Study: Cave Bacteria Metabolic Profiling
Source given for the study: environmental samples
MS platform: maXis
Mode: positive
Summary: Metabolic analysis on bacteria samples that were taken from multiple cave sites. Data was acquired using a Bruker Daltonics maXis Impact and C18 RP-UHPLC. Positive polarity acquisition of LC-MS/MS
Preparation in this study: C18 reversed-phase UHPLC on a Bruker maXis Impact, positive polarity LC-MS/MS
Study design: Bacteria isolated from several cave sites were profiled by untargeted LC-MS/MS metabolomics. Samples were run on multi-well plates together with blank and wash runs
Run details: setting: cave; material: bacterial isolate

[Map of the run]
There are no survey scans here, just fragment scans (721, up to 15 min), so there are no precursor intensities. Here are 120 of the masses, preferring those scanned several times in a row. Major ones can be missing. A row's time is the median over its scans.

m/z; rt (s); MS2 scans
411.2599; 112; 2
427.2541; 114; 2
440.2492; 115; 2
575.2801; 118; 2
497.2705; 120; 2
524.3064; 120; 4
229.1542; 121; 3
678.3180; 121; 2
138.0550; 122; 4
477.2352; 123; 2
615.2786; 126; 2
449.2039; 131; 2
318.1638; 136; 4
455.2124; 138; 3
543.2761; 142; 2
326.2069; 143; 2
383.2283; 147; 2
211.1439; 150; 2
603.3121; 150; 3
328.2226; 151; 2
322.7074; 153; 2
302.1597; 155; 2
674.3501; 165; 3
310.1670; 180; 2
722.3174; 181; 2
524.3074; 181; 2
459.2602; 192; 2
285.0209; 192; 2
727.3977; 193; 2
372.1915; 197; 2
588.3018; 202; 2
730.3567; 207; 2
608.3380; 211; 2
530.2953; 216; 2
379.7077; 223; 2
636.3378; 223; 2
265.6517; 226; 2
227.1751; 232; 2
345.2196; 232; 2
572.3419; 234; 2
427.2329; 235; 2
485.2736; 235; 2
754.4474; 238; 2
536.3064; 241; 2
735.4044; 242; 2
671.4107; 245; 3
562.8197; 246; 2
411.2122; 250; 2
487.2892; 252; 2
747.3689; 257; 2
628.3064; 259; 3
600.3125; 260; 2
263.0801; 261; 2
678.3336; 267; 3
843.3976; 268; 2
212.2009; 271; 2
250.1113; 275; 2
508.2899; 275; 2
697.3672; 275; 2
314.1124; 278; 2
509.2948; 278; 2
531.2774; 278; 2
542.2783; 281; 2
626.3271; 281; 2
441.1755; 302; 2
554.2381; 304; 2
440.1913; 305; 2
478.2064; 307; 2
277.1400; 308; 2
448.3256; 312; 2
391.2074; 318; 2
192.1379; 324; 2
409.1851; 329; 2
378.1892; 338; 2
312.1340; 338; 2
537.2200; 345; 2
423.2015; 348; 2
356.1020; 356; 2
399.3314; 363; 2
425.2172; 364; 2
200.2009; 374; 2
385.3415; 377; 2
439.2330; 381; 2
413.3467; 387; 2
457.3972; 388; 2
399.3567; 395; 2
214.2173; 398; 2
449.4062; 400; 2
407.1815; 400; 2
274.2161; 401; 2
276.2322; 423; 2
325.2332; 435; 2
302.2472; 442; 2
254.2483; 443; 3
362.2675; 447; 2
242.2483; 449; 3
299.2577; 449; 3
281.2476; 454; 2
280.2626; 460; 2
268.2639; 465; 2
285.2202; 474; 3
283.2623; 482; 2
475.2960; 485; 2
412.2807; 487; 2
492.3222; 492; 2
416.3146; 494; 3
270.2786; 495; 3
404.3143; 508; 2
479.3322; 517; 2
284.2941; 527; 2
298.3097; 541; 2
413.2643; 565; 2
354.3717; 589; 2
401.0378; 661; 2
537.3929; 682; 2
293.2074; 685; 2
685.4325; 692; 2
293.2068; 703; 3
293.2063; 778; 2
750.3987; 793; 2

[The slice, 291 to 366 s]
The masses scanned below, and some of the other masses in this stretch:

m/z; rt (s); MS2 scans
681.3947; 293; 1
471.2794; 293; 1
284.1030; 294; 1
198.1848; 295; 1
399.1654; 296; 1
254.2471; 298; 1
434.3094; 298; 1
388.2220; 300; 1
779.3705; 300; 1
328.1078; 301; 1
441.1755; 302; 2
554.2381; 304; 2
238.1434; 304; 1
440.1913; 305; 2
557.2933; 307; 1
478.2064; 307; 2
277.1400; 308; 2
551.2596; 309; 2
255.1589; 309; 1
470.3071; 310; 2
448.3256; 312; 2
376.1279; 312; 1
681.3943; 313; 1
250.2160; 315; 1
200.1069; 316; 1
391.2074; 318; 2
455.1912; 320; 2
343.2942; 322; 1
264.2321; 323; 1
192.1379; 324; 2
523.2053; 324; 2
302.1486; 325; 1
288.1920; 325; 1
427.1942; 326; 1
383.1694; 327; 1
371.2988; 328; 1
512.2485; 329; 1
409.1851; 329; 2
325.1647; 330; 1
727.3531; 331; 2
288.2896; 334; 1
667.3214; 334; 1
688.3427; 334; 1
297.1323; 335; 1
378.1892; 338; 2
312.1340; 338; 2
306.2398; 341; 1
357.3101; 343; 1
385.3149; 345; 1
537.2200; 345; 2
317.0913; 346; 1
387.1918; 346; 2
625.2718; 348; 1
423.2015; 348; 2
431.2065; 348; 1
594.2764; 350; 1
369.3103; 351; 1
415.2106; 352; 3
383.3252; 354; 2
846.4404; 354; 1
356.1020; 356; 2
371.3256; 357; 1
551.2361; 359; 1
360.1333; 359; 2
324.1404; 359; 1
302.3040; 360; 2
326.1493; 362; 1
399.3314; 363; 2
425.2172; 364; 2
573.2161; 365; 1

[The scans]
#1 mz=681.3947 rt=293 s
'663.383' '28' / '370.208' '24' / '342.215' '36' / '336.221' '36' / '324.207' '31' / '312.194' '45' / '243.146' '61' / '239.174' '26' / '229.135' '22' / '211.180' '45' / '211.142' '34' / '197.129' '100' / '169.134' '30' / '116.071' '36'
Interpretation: Candidate ion formulas, none certain: C35H57N2O11+, score 0.11. Mass differences fit H2O to 663.383. Fragments with one fitting formula: 116.071 C5H10NO2+.

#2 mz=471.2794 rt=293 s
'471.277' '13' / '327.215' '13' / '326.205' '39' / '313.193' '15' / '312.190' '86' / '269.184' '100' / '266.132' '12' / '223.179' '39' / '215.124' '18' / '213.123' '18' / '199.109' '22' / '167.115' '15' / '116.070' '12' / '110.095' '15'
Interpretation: Fragments with one fitting formula: 116.070 C5H10NO2+.

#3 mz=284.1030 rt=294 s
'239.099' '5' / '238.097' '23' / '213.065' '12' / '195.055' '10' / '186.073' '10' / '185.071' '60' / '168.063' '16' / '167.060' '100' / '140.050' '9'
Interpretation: [M+H]+ of C15H13N3O3; best candidate, uncertain: 2-(9H-pyrido[3,4-b]indole-3-carbonylamino)propanoic acid, CC(NC(=O)c1cc2c(cn1)[nH]c1ccccc12)C(=O)O. Likely class: Indoles and derivatives.
Candidates for C15H13N3O3 [M+H]+, with the chance of each: 2-(9H-pyrido[3,4-b]indole-3-carbonylamino)propanoic acid, CC(NC(=O)c1cc2c(cn1)[nH]c1ccccc12)C(=O)O, p=0.51 | CC(NC(=O)c1nccc2c1[nH]c1ccccc12)C(=O)O (in silico), p=0.08 | other, p=0.41
Fragment ions: 140.050 C10H6N+ | 167.060 C11H7N2+ | 185.071 C11H9N2O+ loss of C4H5NO2 | 195.055 C12H7N2O+ loss of C3H7NO2 | 213.065 C12H9N2O2+ loss of C3H5NO | 238.097 C14H12N3O+ loss of CH2O2

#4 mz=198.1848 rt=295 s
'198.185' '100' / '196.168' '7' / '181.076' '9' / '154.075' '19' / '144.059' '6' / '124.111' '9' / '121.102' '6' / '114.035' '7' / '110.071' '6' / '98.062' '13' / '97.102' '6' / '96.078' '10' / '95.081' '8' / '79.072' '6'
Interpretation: Tentative composition C12H24NO+.

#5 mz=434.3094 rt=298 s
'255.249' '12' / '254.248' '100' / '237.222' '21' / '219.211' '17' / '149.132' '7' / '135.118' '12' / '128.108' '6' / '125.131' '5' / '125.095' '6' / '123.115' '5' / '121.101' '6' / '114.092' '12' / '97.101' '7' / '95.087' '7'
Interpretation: Tentative composition C22H44NO7+.
Fragment ions: 95.087 C7H11+ | 97.101 C7H13+ | 114.092 C6H12NO+ | 121.101 C9H13+ | 123.115 C9H15+ | 125.095 C8H13O+ | 128.108 C7H14NO+ | 135.118 C10H15+ | 149.132 C11H17+ | 219.211 C16H27+ | 237.222 C16H29O+ | 254.248 C16H32NO+

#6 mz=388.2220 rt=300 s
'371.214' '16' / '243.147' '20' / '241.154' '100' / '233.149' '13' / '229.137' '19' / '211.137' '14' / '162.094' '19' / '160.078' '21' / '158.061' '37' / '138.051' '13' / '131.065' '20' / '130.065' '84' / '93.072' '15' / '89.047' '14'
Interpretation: Tentative composition C21H30N3O4+. This scan alone may not settle the call.
Fragment ions: 130.065 C9H8N+ | 158.061 C10H8NO+ | 160.078 C10H10NO+ | 233.149 C10H21N2O4+ | 241.154 C12H21N2O3+

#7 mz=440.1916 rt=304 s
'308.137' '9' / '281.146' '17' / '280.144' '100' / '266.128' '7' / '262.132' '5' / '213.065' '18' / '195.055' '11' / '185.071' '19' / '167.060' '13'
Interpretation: Ion C22H26N5O5+, likely [M+H]+ of C22H25N5O5; structure open.
Candidates for C22H25N5O5 [M+H]+, with the chance of each: CC(C)CC(NC(=O)c1cc2c(cn1)[nH]c1ccccc12)C(=O)NC(CC(N)=O)C(=O)O (in silico), p=0.18 | other, p=0.82
Fragment ions: 167.060 C11H7N2+ | 185.071 C11H9N2O+ | 195.055 C12H7N2O+ | 213.065 C12H9N2O2+

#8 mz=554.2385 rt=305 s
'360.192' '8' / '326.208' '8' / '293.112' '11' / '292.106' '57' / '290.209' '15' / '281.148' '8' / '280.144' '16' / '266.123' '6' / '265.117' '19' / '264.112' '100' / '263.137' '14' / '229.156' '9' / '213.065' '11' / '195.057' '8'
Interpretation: Tentative composition C31H32N5O5+.
Fragment ions: 195.057 C12H7N2O+ | 213.065 C12H9N2O2+ | 229.156 C11H21N2O3+ | 280.144 C17H18N3O+

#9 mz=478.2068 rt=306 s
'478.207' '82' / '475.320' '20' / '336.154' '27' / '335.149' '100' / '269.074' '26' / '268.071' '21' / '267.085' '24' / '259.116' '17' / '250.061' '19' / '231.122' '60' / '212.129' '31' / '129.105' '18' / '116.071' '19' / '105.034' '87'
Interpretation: Fragments with one fitting formula: 116.071 C5H10NO2+.

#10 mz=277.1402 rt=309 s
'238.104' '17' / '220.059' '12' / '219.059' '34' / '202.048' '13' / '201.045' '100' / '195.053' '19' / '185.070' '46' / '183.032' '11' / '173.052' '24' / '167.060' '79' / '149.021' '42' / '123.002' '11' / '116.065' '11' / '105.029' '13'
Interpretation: Tentative composition C14H22NaO4+. This ion alone may not settle the call. Some main peaks are unassigned, so the spectrum may be mixed.

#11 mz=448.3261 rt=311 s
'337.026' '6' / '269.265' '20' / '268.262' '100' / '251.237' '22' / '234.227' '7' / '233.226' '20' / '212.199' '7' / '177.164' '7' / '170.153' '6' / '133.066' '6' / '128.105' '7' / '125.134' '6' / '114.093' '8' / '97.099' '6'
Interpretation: Mass differences fit C6H12O6 to 268.262. Fragments with one fitting formula: 125.134 C9H17+.

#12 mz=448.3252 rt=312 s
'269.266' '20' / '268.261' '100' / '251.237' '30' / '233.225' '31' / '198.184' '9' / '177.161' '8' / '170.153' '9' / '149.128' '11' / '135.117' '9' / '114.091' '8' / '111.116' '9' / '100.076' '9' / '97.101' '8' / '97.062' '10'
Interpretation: Mass differences fit C6H12O6 to 268.261. Fragments with one fitting formula: 111.116 C8H15+, 97.101 C7H13+.

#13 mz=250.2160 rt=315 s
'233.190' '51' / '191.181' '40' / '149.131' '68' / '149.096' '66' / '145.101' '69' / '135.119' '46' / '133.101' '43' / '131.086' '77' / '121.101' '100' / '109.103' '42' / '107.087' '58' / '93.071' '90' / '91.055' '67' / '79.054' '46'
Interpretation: Tentative composition C16H28NO+.
Fragment ions: 79.054 C6H7+ | 91.055 C7H7+ | 93.071 C7H9+ | 107.087 C8H11+ | 109.103 C8H13+ | 121.101 C9H13+ | 131.086 C10H11+ | 133.101 C10H13+ | 149.096 C10H13O+ | 149.131 C11H17+ | 191.181 C14H23+ loss of C2H5NO | 233.190 C16H25O+ loss of NH3

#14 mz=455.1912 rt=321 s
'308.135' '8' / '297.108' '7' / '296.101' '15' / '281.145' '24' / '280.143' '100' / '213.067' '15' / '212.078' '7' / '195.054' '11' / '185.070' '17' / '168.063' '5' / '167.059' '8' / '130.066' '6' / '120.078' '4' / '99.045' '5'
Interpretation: Tentative composition C23H27N4O6+.
Fragment ions: 99.045 C5H7O2+ | 120.078 C3H10N3O2+ | 130.066 C9H8N+ | 167.059 C11H7N2+ | 185.070 C11H9N2O+ | 213.067 C12H9N2O2+ | 280.143 C17H18N3O+ | 296.101 C16H14N3O3+ | 297.108 C13H17N2O6+

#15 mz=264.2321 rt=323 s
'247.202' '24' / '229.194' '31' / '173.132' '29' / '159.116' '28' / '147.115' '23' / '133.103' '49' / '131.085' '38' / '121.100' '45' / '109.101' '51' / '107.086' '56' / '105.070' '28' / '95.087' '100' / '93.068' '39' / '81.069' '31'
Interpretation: Tentative composition C17H30NO+.
Fragment ions: 81.069 C6H9+ | 93.068 C7H9+ | 95.087 C7H11+ | 105.070 C8H9+ | 107.086 C8H11+ | 109.101 C8H13+ | 121.100 C9H13+ | 131.085 C10H11+ | 133.103 C10H13+ | 147.115 C11H15+ | 229.194 C17H25+ loss of H2O + NH3

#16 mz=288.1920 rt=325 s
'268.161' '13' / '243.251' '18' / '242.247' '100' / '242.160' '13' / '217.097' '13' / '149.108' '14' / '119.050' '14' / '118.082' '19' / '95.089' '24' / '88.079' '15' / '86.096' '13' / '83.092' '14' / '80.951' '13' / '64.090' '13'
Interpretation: Fragments with one fitting formula: 86.096 C5H12N+.

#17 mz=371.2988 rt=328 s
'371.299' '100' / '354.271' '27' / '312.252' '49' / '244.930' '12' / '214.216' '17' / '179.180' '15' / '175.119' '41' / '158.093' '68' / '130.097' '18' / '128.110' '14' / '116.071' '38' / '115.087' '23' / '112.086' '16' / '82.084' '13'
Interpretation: Tentative composition C19H39N4O3+.
Fragment ions: 112.086 C5H10N3+ | 115.087 C5H11N2O+ | 116.071 C5H10NO2+ | 130.097 C5H12N3O+ | 158.093 C6H12N3O2+ | 175.119 C6H15N4O2+ | 179.180 C13H23+ | 214.216 C13H28NO+ | 312.252 C18H34NO3+ loss of CH5N3 | 371.299 C19H39N4O3+ precursor

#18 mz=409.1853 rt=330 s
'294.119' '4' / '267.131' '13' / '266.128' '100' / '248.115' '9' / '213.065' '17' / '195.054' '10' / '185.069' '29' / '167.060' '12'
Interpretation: Tentatively CC(C)C(NC(=O)c1cc2c(cn1)[nH]c1ccccc12)C(=O)N1CCCC1C(=O)O or a related isomer (C22H24N4O4, [M+H]+).
Fragment ions: 167.060 C11H7N2+ | 195.054 C12H7N2O+ | 213.065 C12H9N2O2+ | 266.128 C16H16N3O+

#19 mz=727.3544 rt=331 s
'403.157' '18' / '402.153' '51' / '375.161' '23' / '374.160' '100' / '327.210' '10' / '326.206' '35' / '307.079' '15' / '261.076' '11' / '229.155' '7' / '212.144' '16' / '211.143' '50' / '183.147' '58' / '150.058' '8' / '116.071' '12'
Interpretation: Fragments with one fitting formula: 116.071 C5H10NO2+.

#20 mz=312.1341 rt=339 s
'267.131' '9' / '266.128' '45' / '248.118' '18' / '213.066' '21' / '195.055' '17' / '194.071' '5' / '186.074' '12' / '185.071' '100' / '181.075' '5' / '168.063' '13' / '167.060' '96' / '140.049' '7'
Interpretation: [M+H]+ of C17H17N3O3; best candidate, uncertain: CC(C)C(NC(=O)c1cc2c(cn1)[nH]c1ccccc12)C(=O)O.
Candidates for C17H17N3O3 [M+H]+, with the chance of each: CC(C)C(NC(=O)c1cc2c(cn1)[nH]c1ccccc12)C(=O)O, p=0.58 | CC(C)C(NC(=O)c1nccc2c1[nH]c1ccccc12)C(=O)O (in silico), p=0.05 | other, p=0.37
Fragment ions: 140.049 C10H6N+ | 167.060 C11H7N2+ | 181.075 C12H9N2+ | 185.071 C11H9N2O+ | 194.071 C12H8N3+ | 195.055 C12H7N2O+ | 213.066 C12H9N2O2+ loss of C5H9NO | 248.118 C16H14N3+ loss of CH2O2 + H2O | 266.128 C16H16N3O+ loss of CH2O2

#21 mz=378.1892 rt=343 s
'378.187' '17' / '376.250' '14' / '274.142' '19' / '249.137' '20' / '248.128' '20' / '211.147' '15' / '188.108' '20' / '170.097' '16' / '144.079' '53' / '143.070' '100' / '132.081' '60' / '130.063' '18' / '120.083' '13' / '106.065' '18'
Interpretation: Tentative composition C20H28NO6+.
Candidates for C20H27NO6 [M+H]+, with the chance of each: C=C(C)C(=O)OCC(O)CN(CC(O)COC(=O)C(=C)C)c1ccccc1, p=0.37 | other, p=0.63
Fragment ions: 106.065 C7H8N+ | 132.081 C9H10N+ | 143.070 C7H11O3+ | 170.097 C12H12N+ | 188.108 C12H14NO+ | 211.147 C16H19+ | 248.128 C14H18NO3+ | 378.187 C20H28NO6+ precursor

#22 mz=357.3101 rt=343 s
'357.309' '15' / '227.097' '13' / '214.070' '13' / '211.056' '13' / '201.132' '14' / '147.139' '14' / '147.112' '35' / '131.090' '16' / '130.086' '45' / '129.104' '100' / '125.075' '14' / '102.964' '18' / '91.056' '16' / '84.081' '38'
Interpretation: Ion C20H41N2O3+, likely [M+H]+ of C20H40N2O3; structure open.

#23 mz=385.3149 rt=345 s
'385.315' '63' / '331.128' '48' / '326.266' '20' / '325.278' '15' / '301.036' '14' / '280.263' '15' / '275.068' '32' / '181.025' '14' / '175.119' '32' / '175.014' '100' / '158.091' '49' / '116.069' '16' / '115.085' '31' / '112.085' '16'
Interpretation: Fragments with one fitting formula: 116.069 C5H10NO2+, 115.085 C5H11N2O+.

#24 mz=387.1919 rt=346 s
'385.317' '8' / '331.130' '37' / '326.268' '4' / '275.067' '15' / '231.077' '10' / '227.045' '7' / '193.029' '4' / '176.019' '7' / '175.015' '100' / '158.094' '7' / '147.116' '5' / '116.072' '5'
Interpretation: Tentative composition C19H32O6P+.
Candidates for C19H31O6P [M+H]+, with the chance of each: CC(C)(C)c1ccc(OP2(=O)OCC(CO)(CO)CO2)c(C(C)(C)C)c1 (in silico), p=0.18 | other, p=0.82
Fragment ions: 147.116 C11H15+ | 175.015 C6H8O4P+ | 227.045 C10H12O4P+ | 231.077 C10H16O4P+ | 275.067 C11H16O6P+ | 331.130 C15H24O6P+ loss of C4H8

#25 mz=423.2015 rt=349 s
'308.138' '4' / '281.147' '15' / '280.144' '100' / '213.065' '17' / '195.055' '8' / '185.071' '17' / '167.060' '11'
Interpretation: Tentatively CC(C)CC(NC(=O)c1cc2c(cn1)[nH]c1ccccc12)C(=O)N1CCCC1C(=O)O or a related isomer (C23H26N4O4, [M+H]+). Likely class: Carboxylic acids and derivatives.
Fragment ions: 167.060 C11H7N2+ | 185.071 C11H9N2O+ | 195.055 C12H7N2O+ | 213.065 C12H9N2O2+ | 280.144 C17H18N3O+ | 308.138 C18H18N3O2+

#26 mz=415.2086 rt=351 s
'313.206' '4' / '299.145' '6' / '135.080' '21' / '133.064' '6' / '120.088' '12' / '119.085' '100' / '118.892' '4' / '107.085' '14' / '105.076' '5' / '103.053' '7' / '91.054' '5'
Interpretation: Level 3: C22H32O6 | [M+Na]+ | CC(=O)OCC(=CC(=O)O)CCC1C(C=O)=CC(O)C2C(C)(C)CCCC12C or isomer. (Lipids and lipid-like molecules / Prenol lipids).
Fragment ions: 107.085 C8H11+ | 135.080 C9H11O+

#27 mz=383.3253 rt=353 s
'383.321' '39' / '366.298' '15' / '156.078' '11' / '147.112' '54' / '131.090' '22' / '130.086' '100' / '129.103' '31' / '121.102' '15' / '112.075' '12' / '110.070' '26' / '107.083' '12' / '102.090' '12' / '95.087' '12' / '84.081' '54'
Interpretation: Tentative composition C22H43N2O3+. Likely class: Carboxylic acids and derivatives.
Fragment ions: 84.081 C5H10N+ | 95.087 C7H11+ | 102.090 C5H12NO+ | 107.083 C3H11N2O2+ | 112.075 C6H10NO+ | 121.102 C9H13+ | 129.103 C6H13N2O+ | 130.086 C6H12NO2+ | 147.112 C6H15N2O2+ | 366.298 C22H40NO3+ loss of NH3

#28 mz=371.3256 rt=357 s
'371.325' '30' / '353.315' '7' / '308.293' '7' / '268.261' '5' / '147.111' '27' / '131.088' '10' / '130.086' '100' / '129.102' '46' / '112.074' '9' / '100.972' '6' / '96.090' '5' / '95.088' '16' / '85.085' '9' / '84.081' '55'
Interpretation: [M+H]+ of C21H42N2O3; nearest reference CCCCCCCCCCCCCCC(=O)NC(CCCCN)C(=O)O, or a close isomer. Chain isomers are possible.
Fragment ions: 84.081 C5H10N+ | 112.074 C6H10NO+ | 129.102 C6H13N2O+ | 130.086 C6H12NO2+ | 268.261 C17H34NO+ | 308.293 C20H38NO+ loss of CH5NO2 | 353.315 C21H41N2O2+ loss of H2O | 371.325 C21H43N2O3+ precursor

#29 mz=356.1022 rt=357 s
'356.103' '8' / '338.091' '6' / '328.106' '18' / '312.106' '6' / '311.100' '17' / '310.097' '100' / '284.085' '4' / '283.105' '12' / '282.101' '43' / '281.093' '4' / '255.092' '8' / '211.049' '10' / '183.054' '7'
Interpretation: Tentatively Pityriacitrin B, O=C(O)c1cc2c([nH]c3ccccc32)c(C(=O)c2c[nH]c3ccccc23)n1 or a related isomer (C21H13N3O3, [M+H]+).
Candidates for C21H13N3O3 [M+H]+, with the chance of each: Pityriacitrin B, O=C(O)c1cc2c([nH]c3ccccc32)c(C(=O)c2c[nH]c3ccccc23)n1, p=0.43 | O=C(O)c1cc2c([nH]c3ccccc32)c(=O)c(-c2c[nH]c3ccccc23)n1, p=0.10 | other, p=0.47
Fragment ions: 183.054 C11H7N2O+ | 211.049 C12H7N2O2+ | 255.092 C18H11N2+ | 282.101 C19H12N3+ loss of C2H2O3 | 284.085 C18H10N3O+ loss of C3H4O2 | 310.097 C20H12N3O+ loss of CH2O2 | 328.106 C20H14N3O2+ loss of CO | 338.091 C21H12N3O2+ loss of H2O | 356.103 C21H14N3O3+ precursor

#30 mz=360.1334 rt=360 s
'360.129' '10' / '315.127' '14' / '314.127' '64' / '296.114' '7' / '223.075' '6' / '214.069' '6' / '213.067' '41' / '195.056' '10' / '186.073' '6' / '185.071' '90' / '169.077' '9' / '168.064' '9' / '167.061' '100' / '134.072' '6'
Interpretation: [M+H]+ of C21H17N3O3, probably O=C(NC(Cc1ccccc1)C(=O)O)c1nccc2c1[nH]c1ccccc12. Likely class: Carboxylic acids and derivatives.
Candidates for C21H17N3O3 [M+H]+, with the chance of each: O=C(NC(Cc1ccccc1)C(=O)O)c1nccc2c1[nH]c1ccccc12, p=0.72 | O=C(NC(Cc1ccccc1)C(=O)O)c1cc2c(cn1)[nH]c1ccccc12, p=0.06 | other, p=0.22
Fragment ions: 134.072 C7H8N3+ | 167.061 C11H7N2+ | 169.077 C11H9N2+ | 185.071 C11H9N2O+ | 195.056 C12H7N2O+ | 213.067 C12H9N2O2+ | 223.075 C15H11O2+ | 314.127 C20H16N3O+ loss of CH2O2

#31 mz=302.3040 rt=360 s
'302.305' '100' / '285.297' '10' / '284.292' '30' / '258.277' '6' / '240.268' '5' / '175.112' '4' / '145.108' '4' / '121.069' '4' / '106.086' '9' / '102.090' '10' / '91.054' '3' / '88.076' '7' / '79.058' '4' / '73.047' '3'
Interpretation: Tentative composition C18H40NO2+.
Fragment ions: 88.076 C4H10NO+ | 102.090 C5H12NO+ | 106.086 C4H12NO2+ | 240.268 C16H34N+ loss of C2H6O2 | 258.277 C16H36NO+ loss of C2H4O | 284.292 C18H38NO+ loss of H2O | 302.305 C18H40NO2+ precursor

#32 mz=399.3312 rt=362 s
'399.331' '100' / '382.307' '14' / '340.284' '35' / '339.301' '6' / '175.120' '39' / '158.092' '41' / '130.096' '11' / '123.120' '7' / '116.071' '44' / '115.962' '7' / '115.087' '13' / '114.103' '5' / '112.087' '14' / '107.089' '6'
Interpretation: Ion C21H43N4O3+, likely [M+H]+ of C21H42N4O3; structure open. Likely class: Carboxylic acids and derivatives.
Fragment ions: 112.087 C5H10N3+ | 114.103 C5H12N3+ | 115.087 C5H11N2O+ | 116.071 C5H10NO2+ | 130.096 C5H12N3O+ | 158.092 C6H12N3O2+ | 175.120 C6H15N4O2+ | 339.301 C20H39N2O2+ loss of CH4N2O | 340.284 C20H38NO3+ loss of CH5N3 | 382.307 C21H40N3O3+ loss of NH3 | 399.331 C21H43N4O3+ precursor

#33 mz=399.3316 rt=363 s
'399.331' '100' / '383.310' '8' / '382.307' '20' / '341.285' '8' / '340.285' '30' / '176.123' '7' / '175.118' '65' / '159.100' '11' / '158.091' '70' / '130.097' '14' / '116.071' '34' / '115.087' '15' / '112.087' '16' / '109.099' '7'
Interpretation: Ion C21H43N4O3+, likely [M+H]+ of C21H42N4O3; structure open. Likely class: Carboxylic acids and derivatives.
Fragment ions: 112.087 C5H10N3+ | 115.087 C5H11N2O+ | 116.071 C5H10NO2+ | 130.097 C5H12N3O+ | 158.091 C6H12N3O2+ | 175.118 C6H15N4O2+ | 340.285 C20H38NO3+ loss of CH5N3 | 382.307 C21H40N3O3+ loss of NH3 | 399.331 C21H43N4O3+ precursor

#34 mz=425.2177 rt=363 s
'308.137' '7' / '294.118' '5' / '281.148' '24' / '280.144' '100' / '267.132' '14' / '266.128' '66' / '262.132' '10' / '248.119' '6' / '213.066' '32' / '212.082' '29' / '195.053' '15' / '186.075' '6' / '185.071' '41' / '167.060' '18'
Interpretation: Ion C23H29N4O4+, likely [M+H]+ of C23H28N4O4; structure open. Likely class: Carboxylic acids and derivatives.
Candidates for C23H28N4O4 [M+H]+, with the chance of each: CC(C)CC(NC(=O)c1cc2c(cn1)[nH]c1ccccc12)C(=O)NC(C(=O)O)C(C)C, p=0.22 | CCC(C)C(NC(=O)c1cc2c(cn1)[nH]c1ccccc12)C(=O)NC(C(=O)O)C(C)C, p=0.19 | other, p=0.59
Fragment ions: 167.060 C11H7N2+ | 185.071 C11H9N2O+ | 212.082 C12H10N3O+ | 213.066 C12H9N2O2+ | 248.119 C16H14N3+ | 262.132 C17H16N3+ | 266.128 C16H16N3O+ | 280.144 C17H18N3O+ | 308.137 C18H18N3O2+

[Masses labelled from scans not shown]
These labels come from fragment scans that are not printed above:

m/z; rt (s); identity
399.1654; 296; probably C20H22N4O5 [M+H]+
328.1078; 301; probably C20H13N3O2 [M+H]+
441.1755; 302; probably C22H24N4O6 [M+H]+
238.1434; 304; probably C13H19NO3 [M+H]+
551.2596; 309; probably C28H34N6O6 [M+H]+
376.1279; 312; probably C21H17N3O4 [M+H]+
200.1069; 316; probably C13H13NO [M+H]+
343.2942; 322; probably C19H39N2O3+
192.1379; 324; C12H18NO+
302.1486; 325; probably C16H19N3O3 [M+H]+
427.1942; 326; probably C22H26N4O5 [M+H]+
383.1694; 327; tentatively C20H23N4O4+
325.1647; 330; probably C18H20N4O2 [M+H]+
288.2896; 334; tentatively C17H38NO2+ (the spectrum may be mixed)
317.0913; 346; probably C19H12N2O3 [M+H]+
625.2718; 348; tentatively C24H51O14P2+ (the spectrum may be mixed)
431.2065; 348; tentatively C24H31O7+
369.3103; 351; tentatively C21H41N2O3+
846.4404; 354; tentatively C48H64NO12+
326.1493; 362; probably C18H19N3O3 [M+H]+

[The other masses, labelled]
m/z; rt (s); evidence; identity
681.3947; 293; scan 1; no label
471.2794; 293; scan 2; no label
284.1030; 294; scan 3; tentatively 2-(9H-pyrido[3,4-b]indole-3-carbonylamino)propanoic acid, C15H13N3O3 [M+H]+
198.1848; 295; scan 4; tentatively C12H24NO+
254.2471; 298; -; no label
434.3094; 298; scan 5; tentatively C22H44NO7+
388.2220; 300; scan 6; tentatively C21H30N3O4+
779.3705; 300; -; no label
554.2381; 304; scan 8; tentatively C31H32N5O5+
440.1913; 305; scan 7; probably C22H25N5O5 [M+H]+
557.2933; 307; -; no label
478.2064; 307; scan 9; no label
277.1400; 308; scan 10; tentatively C14H22NaO4+ (the spectrum may be mixed)
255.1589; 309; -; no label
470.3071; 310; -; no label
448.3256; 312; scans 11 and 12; no label
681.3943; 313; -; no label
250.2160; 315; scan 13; tentatively C16H28NO+
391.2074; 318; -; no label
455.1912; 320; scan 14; tentatively C23H27N4O6+
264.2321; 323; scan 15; tentatively C17H30NO+
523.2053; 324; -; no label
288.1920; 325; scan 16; no label
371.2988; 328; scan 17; tentatively C19H39N4O3+
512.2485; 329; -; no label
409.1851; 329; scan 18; tentatively CC(C)C(NC(=O)c1cc2c(cn1)[nH]c1ccccc12)C(=O)N1CCCC1C(=O)O or an isomer, C22H24N4O4 [M+H]+
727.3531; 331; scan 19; no label
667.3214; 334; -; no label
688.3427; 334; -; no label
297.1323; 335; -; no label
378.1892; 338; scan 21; tentatively C20H28NO6+
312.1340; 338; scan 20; tentatively CC(C)C(NC(=O)c1cc2c(cn1)[nH]c1ccccc12)C(=O)O, C17H17N3O3 [M+H]+
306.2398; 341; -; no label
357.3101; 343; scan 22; probably C20H40N2O3 [M+H]+
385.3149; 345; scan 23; no label
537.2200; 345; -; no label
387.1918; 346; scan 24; tentatively C19H32O6P+
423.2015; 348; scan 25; tentatively CC(C)CC(NC(=O)c1cc2c(cn1)[nH]c1ccccc12)C(=O)N1CCCC1C(=O)O or an isomer, C23H26N4O4 [M+H]+
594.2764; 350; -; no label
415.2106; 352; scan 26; tentatively CC(=O)OCC(=CC(=O)O)CCC1C(C=O)=CC(O)C2C(C)(C)CCCC12C or an isomer, C22H32O6 [M+Na]+
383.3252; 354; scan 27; tentatively C22H43N2O3+
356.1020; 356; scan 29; tentatively Pityriacitrin B or an isomer, C21H13N3O3 [M+H]+
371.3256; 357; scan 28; tentatively CCCCCCCCCCCCCCC(=O)NC(CCCCN)C(=O)O or an isomer, C21H42N2O3 [M+H]+
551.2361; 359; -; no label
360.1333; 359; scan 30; likely O=C(NC(Cc1ccccc1)C(=O)O)c1nccc2c1[nH]c1ccccc12, C21H17N3O3 [M+H]+
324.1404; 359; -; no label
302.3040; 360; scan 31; tentatively C18H40NO2+
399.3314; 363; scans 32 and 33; probably C21H42N4O3 [M+H]+
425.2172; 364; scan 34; probably C23H28N4O4 [M+H]+
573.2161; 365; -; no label